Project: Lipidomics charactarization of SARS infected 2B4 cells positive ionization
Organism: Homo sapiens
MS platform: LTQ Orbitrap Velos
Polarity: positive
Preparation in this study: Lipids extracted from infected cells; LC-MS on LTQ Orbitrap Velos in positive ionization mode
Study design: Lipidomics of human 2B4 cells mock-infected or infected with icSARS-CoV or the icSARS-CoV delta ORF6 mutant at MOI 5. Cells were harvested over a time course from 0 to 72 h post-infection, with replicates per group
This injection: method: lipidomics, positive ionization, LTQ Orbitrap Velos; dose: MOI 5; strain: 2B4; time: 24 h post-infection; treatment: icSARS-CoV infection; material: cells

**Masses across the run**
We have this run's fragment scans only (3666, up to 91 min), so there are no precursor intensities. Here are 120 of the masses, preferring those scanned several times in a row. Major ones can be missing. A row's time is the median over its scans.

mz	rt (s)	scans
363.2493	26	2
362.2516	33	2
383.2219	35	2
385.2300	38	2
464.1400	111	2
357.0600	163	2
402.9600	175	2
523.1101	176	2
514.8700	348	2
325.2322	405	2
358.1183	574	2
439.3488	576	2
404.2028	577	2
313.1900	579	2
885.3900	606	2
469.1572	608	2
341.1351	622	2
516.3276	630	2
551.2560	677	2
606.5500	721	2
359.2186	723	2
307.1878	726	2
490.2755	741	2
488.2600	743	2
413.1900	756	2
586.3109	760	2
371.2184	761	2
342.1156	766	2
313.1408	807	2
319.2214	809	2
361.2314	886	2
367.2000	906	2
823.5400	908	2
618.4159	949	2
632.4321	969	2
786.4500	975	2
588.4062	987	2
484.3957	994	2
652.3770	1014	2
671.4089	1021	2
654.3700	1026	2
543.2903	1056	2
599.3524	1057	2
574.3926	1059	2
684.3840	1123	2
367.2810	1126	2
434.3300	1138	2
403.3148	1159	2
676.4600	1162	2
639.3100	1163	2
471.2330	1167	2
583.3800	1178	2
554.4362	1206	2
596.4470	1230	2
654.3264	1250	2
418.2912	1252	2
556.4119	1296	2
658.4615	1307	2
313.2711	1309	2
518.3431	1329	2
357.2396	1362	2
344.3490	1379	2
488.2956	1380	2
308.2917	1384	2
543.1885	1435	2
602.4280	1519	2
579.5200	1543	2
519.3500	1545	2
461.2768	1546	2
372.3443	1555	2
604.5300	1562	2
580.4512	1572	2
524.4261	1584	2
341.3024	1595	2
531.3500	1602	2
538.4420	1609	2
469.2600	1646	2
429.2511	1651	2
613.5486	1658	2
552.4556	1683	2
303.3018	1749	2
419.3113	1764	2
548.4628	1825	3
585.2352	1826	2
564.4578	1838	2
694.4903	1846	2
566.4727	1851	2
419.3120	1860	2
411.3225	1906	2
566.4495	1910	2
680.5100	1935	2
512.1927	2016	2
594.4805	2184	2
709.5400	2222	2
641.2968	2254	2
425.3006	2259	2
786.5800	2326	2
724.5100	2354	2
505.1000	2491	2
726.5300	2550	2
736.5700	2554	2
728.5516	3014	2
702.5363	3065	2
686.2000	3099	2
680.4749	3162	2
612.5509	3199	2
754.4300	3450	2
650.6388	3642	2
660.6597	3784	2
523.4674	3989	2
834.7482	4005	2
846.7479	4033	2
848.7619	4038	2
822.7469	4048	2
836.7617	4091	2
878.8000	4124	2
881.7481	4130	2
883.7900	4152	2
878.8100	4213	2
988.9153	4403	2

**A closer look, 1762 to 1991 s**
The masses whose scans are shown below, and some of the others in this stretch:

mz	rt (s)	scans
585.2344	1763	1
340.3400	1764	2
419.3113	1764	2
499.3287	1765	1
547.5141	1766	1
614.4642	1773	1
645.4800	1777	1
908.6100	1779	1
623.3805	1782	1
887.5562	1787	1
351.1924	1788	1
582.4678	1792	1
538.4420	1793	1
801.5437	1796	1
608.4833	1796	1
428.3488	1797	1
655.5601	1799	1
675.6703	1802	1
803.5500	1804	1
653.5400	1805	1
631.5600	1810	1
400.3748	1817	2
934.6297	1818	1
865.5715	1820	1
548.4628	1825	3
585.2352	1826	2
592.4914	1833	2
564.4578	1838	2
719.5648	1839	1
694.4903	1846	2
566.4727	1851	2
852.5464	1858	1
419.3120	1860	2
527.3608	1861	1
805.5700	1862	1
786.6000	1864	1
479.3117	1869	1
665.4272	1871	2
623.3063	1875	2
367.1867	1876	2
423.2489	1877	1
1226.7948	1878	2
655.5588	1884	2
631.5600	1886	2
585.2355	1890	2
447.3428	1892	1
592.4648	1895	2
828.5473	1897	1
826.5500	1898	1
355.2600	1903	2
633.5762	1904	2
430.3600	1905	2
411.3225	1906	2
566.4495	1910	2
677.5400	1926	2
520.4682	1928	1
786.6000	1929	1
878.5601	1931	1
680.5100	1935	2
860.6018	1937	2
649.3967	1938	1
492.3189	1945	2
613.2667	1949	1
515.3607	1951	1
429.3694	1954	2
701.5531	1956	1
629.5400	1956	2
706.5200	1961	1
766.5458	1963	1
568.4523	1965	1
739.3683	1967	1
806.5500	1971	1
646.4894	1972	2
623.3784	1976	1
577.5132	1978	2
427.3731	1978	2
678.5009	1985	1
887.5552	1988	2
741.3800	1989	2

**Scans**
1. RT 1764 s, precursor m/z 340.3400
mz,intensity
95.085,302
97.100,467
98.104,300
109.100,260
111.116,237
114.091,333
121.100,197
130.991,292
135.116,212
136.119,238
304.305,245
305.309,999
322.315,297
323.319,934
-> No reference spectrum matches. Formula: undetermined. Small ions: 135.116 C10H15+, 121.100 C9H13+, 114.091 C6H12NO+, 111.116 C8H15+, 109.100 C8H13+, 97.100 C7H13+, 95.085 C7H11+.

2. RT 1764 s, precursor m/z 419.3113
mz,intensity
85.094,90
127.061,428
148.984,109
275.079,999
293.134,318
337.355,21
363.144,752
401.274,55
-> Composition C26H43O4+; not identified further. This scan alone may not settle the call. Much of the strong signal is not assigned to this ion.

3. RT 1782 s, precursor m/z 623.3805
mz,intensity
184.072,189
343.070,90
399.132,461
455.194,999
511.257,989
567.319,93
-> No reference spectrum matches. Candidate ion formulas, none certain: C38H56O5P+ 0.36.

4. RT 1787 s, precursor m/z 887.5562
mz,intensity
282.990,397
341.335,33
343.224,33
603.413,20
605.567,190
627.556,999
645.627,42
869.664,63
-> Ion C45H85NaO13P+, likely [M+Na]+ of C45H85O13P; structure open. Confidence 0.91. Likely class: Glycerophospholipids. This scan alone may not settle the call.

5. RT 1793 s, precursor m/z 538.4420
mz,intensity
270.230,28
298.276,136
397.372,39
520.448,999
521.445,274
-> Ion formula probably C32H60NO5+. This scan alone may not settle the call.

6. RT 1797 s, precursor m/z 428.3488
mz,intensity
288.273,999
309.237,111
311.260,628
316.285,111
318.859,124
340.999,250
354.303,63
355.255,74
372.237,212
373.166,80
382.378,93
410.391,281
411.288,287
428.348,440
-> Ion formula probably C28H46NO2+. This scan alone may not settle the call. Much of the strong signal is not assigned to this ion.

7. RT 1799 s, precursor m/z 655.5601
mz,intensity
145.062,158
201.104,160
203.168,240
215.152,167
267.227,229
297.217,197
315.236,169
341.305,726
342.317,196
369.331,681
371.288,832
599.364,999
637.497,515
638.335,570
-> Composition C43H75O4+; not identified further. This scan alone may not settle the call. Much of the strong signal is not assigned to this ion.

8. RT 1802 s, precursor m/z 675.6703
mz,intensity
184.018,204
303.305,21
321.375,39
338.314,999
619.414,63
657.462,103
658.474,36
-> Ion formula probably C44H87N2O2+. This scan alone may not settle the call. Confidence 0.72.

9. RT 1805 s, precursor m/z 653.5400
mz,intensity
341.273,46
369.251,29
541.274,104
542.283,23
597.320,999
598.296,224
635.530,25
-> Ion formula probably C41H74NaO4+. Another ion of the same compound would help confirm this. Much of the strong signal is not assigned to this ion.

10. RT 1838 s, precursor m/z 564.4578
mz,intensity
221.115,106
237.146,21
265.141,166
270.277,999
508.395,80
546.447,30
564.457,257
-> Best formula C34H61NO5 as [M+H]+; not identified further.
Assigned peaks: m/z 564.457 C34H62NO5+ (precursor); m/z 508.395 C30H54NO5+; m/z 270.277 C17H36NO+; m/z 265.141 C15H21O4+; m/z 221.115 C13H17O3+

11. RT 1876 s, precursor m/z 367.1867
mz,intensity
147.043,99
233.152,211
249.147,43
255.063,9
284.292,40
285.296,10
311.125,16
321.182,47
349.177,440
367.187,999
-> Composition C23H27O4+; not identified further. Confidence 0.99.
Assigned peaks: m/z 367.187 C23H27O4+ (precursor); m/z 349.177 C23H25O3+; m/z 321.182 C22H25O2+; m/z 249.147 C15H21O3+; m/z 233.152 C15H21O2+; m/z 147.043 C9H7O2+

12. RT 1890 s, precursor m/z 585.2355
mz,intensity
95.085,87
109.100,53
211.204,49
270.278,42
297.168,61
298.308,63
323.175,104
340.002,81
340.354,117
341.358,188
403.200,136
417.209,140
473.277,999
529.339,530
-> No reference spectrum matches. Formula: undetermined. Small ions: 109.100 C8H13+, 95.085 C7H11+.

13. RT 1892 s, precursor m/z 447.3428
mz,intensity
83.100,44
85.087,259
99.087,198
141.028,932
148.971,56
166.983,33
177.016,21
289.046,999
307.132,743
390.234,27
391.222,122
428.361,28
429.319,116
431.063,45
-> Ion formula probably C28H47O4+. This scan alone may not settle the call. Much of the strong signal is not assigned to this ion.

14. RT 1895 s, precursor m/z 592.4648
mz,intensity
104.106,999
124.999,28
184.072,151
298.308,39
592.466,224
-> Ion C32H67NO6P+, likely [M+H]+ of C32H66NO6P; structure open. Confidence 0.98. Likely class: Glycerophospholipids.
Assigned peaks: m/z 592.466 C32H67NO6P+ (precursor); m/z 184.072 C5H15NO4P+; m/z 104.106 C5H14NO+

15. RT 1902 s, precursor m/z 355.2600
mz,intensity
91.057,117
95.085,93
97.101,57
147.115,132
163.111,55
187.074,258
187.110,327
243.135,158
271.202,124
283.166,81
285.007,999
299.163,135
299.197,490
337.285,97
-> Ion formula probably C24H35O2+. This scan alone may not settle the call. Confidence 0.71.
Assigned peaks: m/z 299.197 C20H27O2+; m/z 283.166 C19H23O2+; m/z 271.202 C19H27O+; m/z 243.135 C16H19O2+; m/z 187.110 C13H15O+; m/z 187.074 C12H11O2+; m/z 163.111 C11H15O+; m/z 147.115 C11H15+; m/z 97.101 C7H13+; m/z 95.085 C7H11+

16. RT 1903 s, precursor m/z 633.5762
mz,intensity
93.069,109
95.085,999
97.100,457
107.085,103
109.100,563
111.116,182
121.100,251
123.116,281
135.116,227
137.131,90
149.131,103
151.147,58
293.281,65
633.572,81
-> Ion formula probably C41H77O4+. Confidence 0.81.
Assigned peaks: m/z 633.572 C41H77O4+ (precursor); m/z 293.281 C20H37O+; m/z 151.147 C11H19+; m/z 149.131 C11H17+; m/z 137.131 C10H17+; m/z 135.116 C10H15+; m/z 123.116 C9H15+; m/z 121.100 C9H13+; m/z 111.116 C8H15+; m/z 109.100 C8H13+; m/z 107.085 C8H11+; m/z 97.100 C7H13+; m/z 95.085 C7H11+; m/z 93.069 C7H9+

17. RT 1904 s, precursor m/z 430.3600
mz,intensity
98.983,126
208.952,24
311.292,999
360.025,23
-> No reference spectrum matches. Candidate ion formulas, none certain: C23H48N3O4+ 0.11.

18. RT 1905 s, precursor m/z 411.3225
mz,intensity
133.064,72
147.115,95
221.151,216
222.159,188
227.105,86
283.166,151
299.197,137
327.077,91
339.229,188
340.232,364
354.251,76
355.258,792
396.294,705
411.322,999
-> Ion formula probably C28H43O2+.

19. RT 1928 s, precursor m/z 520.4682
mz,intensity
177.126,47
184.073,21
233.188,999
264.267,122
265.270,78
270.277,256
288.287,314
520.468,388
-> Ion C33H62NO3+; neutral C33H61NO3, RDBE 4; structure open.
Assigned peaks: m/z 520.468 C33H62NO3+ (precursor); m/z 288.287 C17H38NO2+; m/z 270.277 C17H36NO+; m/z 264.267 C18H34N+; m/z 233.188 C16H25O+; m/z 177.126 C12H17O+

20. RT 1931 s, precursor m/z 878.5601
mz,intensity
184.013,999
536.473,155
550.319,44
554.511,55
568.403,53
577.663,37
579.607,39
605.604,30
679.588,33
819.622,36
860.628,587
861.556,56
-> Ion formula probably C52H81NO8P+. Confidence 0.38.
Assigned peaks: m/z 554.511 C34H68NO4+

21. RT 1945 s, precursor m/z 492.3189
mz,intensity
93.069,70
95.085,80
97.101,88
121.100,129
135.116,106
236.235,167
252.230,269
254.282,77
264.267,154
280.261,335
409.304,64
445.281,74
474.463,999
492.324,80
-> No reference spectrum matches. Formula: undetermined. Small ions: 135.116 C10H15+, 121.100 C9H13+, 97.101 C7H13+, 95.085 C7H11+, 93.069 C7H9+.

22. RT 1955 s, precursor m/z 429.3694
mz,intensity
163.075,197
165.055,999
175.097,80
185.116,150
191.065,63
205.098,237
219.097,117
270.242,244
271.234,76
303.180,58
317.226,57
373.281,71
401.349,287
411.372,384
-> Ion formula probably C29H49O2+. Much of the strong signal is not assigned to this ion.

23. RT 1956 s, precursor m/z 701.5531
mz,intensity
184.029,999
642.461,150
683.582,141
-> Ion C39H78N2O6P+, likely [M+H]+ of C39H77N2O6P; structure open. Confidence 0.81. Likely class: Sphingolipids. This scan alone may not settle the call.

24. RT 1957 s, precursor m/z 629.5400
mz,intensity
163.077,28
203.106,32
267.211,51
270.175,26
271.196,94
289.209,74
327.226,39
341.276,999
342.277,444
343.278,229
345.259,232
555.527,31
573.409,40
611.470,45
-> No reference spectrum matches. Candidate ion formulas, none certain: C36H73N2O6+ 0.24.

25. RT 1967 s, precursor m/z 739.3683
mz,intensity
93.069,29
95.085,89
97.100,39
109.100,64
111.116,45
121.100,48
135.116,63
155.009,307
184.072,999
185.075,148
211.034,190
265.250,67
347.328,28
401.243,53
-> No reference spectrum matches. Formula: undetermined. Small ions: 135.116 C10H15+, 109.100 C8H13+, 95.085 C7H11+.

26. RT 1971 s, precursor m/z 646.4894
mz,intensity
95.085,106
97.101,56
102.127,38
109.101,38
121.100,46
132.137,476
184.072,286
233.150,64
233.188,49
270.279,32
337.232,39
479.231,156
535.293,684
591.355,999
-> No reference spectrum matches. Formula: undetermined. Small ions: 132.137 C7H18NO+, 97.101 C7H13+, 95.085 C7H11+.

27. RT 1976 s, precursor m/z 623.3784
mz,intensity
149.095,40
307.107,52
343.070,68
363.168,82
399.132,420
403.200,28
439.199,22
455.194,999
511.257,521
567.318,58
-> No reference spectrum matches. Candidate ion formulas, none certain: C40H51N2O4+ 0.18.

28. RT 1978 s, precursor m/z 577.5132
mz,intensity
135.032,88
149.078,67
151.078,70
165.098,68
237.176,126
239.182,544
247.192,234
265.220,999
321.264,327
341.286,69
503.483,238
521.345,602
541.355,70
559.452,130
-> Ion formula probably C37H69O4+. This scan alone may not settle the call.

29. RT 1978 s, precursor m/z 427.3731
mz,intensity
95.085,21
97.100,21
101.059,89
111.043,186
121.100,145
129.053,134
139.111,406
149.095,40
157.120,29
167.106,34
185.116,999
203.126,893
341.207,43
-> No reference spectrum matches. Candidate ion formulas, none certain: C26H51O4+ 0.58. Top candidate: [M+H]+ of C26H50O4. If C26H51O4+: fragment formulas: 203.126 C10H19O4+, 185.116 C10H17O3+, 149.095 C10H13O+, 139.111 C9H15O+, 129.053 C6H9O3+, 121.100 C9H13+, 111.043 C6H7O2+, 101.059 C5H9O2+.

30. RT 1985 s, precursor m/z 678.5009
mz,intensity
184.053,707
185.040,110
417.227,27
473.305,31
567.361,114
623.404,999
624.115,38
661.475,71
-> Composition C36H73NO8P+; not identified further. This scan alone may not settle the call. Much of the strong signal is not assigned to this ion.

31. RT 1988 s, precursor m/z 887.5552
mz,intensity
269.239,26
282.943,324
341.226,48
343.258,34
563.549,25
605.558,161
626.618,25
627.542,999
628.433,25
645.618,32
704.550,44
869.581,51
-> Probably PI 38:4, C47H83O13P, as [M+H]+. This scan alone may not settle the call. Confidence 0.70.
Assigned peaks: m/z 605.558 C36H78O4P+

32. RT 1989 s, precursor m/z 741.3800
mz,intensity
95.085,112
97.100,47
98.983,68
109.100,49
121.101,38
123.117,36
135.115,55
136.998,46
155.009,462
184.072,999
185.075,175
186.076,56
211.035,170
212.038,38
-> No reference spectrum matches. Candidate ion formulas, none certain: C33H63N2O12P2+ 0.09. Small ions: 135.115 C10H15+, 95.085 C7H11+.

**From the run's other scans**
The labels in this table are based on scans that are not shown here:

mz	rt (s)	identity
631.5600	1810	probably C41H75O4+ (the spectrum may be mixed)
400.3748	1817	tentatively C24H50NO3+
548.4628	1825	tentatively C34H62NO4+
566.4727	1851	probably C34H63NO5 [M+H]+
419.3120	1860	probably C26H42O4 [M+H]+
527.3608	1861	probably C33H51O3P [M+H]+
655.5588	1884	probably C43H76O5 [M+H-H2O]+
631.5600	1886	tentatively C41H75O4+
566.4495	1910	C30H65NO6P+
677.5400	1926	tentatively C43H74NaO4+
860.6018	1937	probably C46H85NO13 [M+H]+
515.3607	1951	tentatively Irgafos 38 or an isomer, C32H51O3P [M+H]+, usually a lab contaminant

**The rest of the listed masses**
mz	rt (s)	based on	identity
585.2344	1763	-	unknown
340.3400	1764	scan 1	unknown
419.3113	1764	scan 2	probably C26H43O4+ (the spectrum may be mixed)
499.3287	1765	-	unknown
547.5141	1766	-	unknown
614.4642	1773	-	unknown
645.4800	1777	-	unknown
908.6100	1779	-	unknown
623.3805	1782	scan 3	unknown
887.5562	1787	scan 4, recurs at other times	probably C45H85O13P [M+Na]+ (perhaps background, or a peak's tail)
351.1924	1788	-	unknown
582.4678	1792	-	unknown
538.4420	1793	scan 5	tentatively C32H60NO5+
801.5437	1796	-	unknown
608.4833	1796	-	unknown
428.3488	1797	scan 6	tentatively C28H46NO2+ (the spectrum may be mixed)
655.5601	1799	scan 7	probably C43H75O4+ (the spectrum may be mixed)
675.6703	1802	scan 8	tentatively C44H87N2O2+
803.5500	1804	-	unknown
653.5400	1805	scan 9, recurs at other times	tentatively C41H74NaO4+ (the spectrum may be mixed) (perhaps background, or a peak's tail)
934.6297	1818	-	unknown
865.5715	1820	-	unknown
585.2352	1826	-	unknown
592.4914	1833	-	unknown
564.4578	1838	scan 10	probably C34H61NO5 [M+H]+
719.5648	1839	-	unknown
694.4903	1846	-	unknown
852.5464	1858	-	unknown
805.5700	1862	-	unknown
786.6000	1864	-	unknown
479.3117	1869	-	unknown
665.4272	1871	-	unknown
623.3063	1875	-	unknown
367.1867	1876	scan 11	C23H27O4+
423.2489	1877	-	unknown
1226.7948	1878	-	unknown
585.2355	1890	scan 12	unknown
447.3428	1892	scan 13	tentatively C28H47O4+ (the spectrum may be mixed)
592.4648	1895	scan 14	probably C32H66NO6P [M+H]+
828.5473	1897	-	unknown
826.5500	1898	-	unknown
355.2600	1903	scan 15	tentatively C24H35O2+
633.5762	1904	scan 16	tentatively C41H77O4+
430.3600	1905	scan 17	unknown
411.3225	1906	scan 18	tentatively C28H43O2+
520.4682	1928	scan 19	C33H62NO3+
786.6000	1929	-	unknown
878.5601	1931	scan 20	tentatively C52H81NO8P+
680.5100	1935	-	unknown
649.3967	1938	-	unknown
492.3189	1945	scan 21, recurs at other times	unknown (perhaps background, or a peak's tail)
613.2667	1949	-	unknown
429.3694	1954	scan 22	tentatively C29H49O2+ (the spectrum may be mixed)
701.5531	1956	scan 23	probably C39H77N2O6P [M+H]+
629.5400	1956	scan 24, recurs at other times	unknown (perhaps background, or a peak's tail)
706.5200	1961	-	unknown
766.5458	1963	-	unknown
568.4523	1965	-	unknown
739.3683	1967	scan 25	unknown
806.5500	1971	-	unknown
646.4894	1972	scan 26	unknown
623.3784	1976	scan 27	unknown
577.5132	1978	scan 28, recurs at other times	tentatively C37H69O4+ (perhaps background, or a peak's tail)
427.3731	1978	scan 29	unknown
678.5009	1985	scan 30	probably C36H73NO8P+ (the spectrum may be mixed)
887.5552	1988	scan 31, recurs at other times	likely PI 38:4, C47H83O13P [M+H]+ (perhaps background, or a peak's tail)
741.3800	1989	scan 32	unknown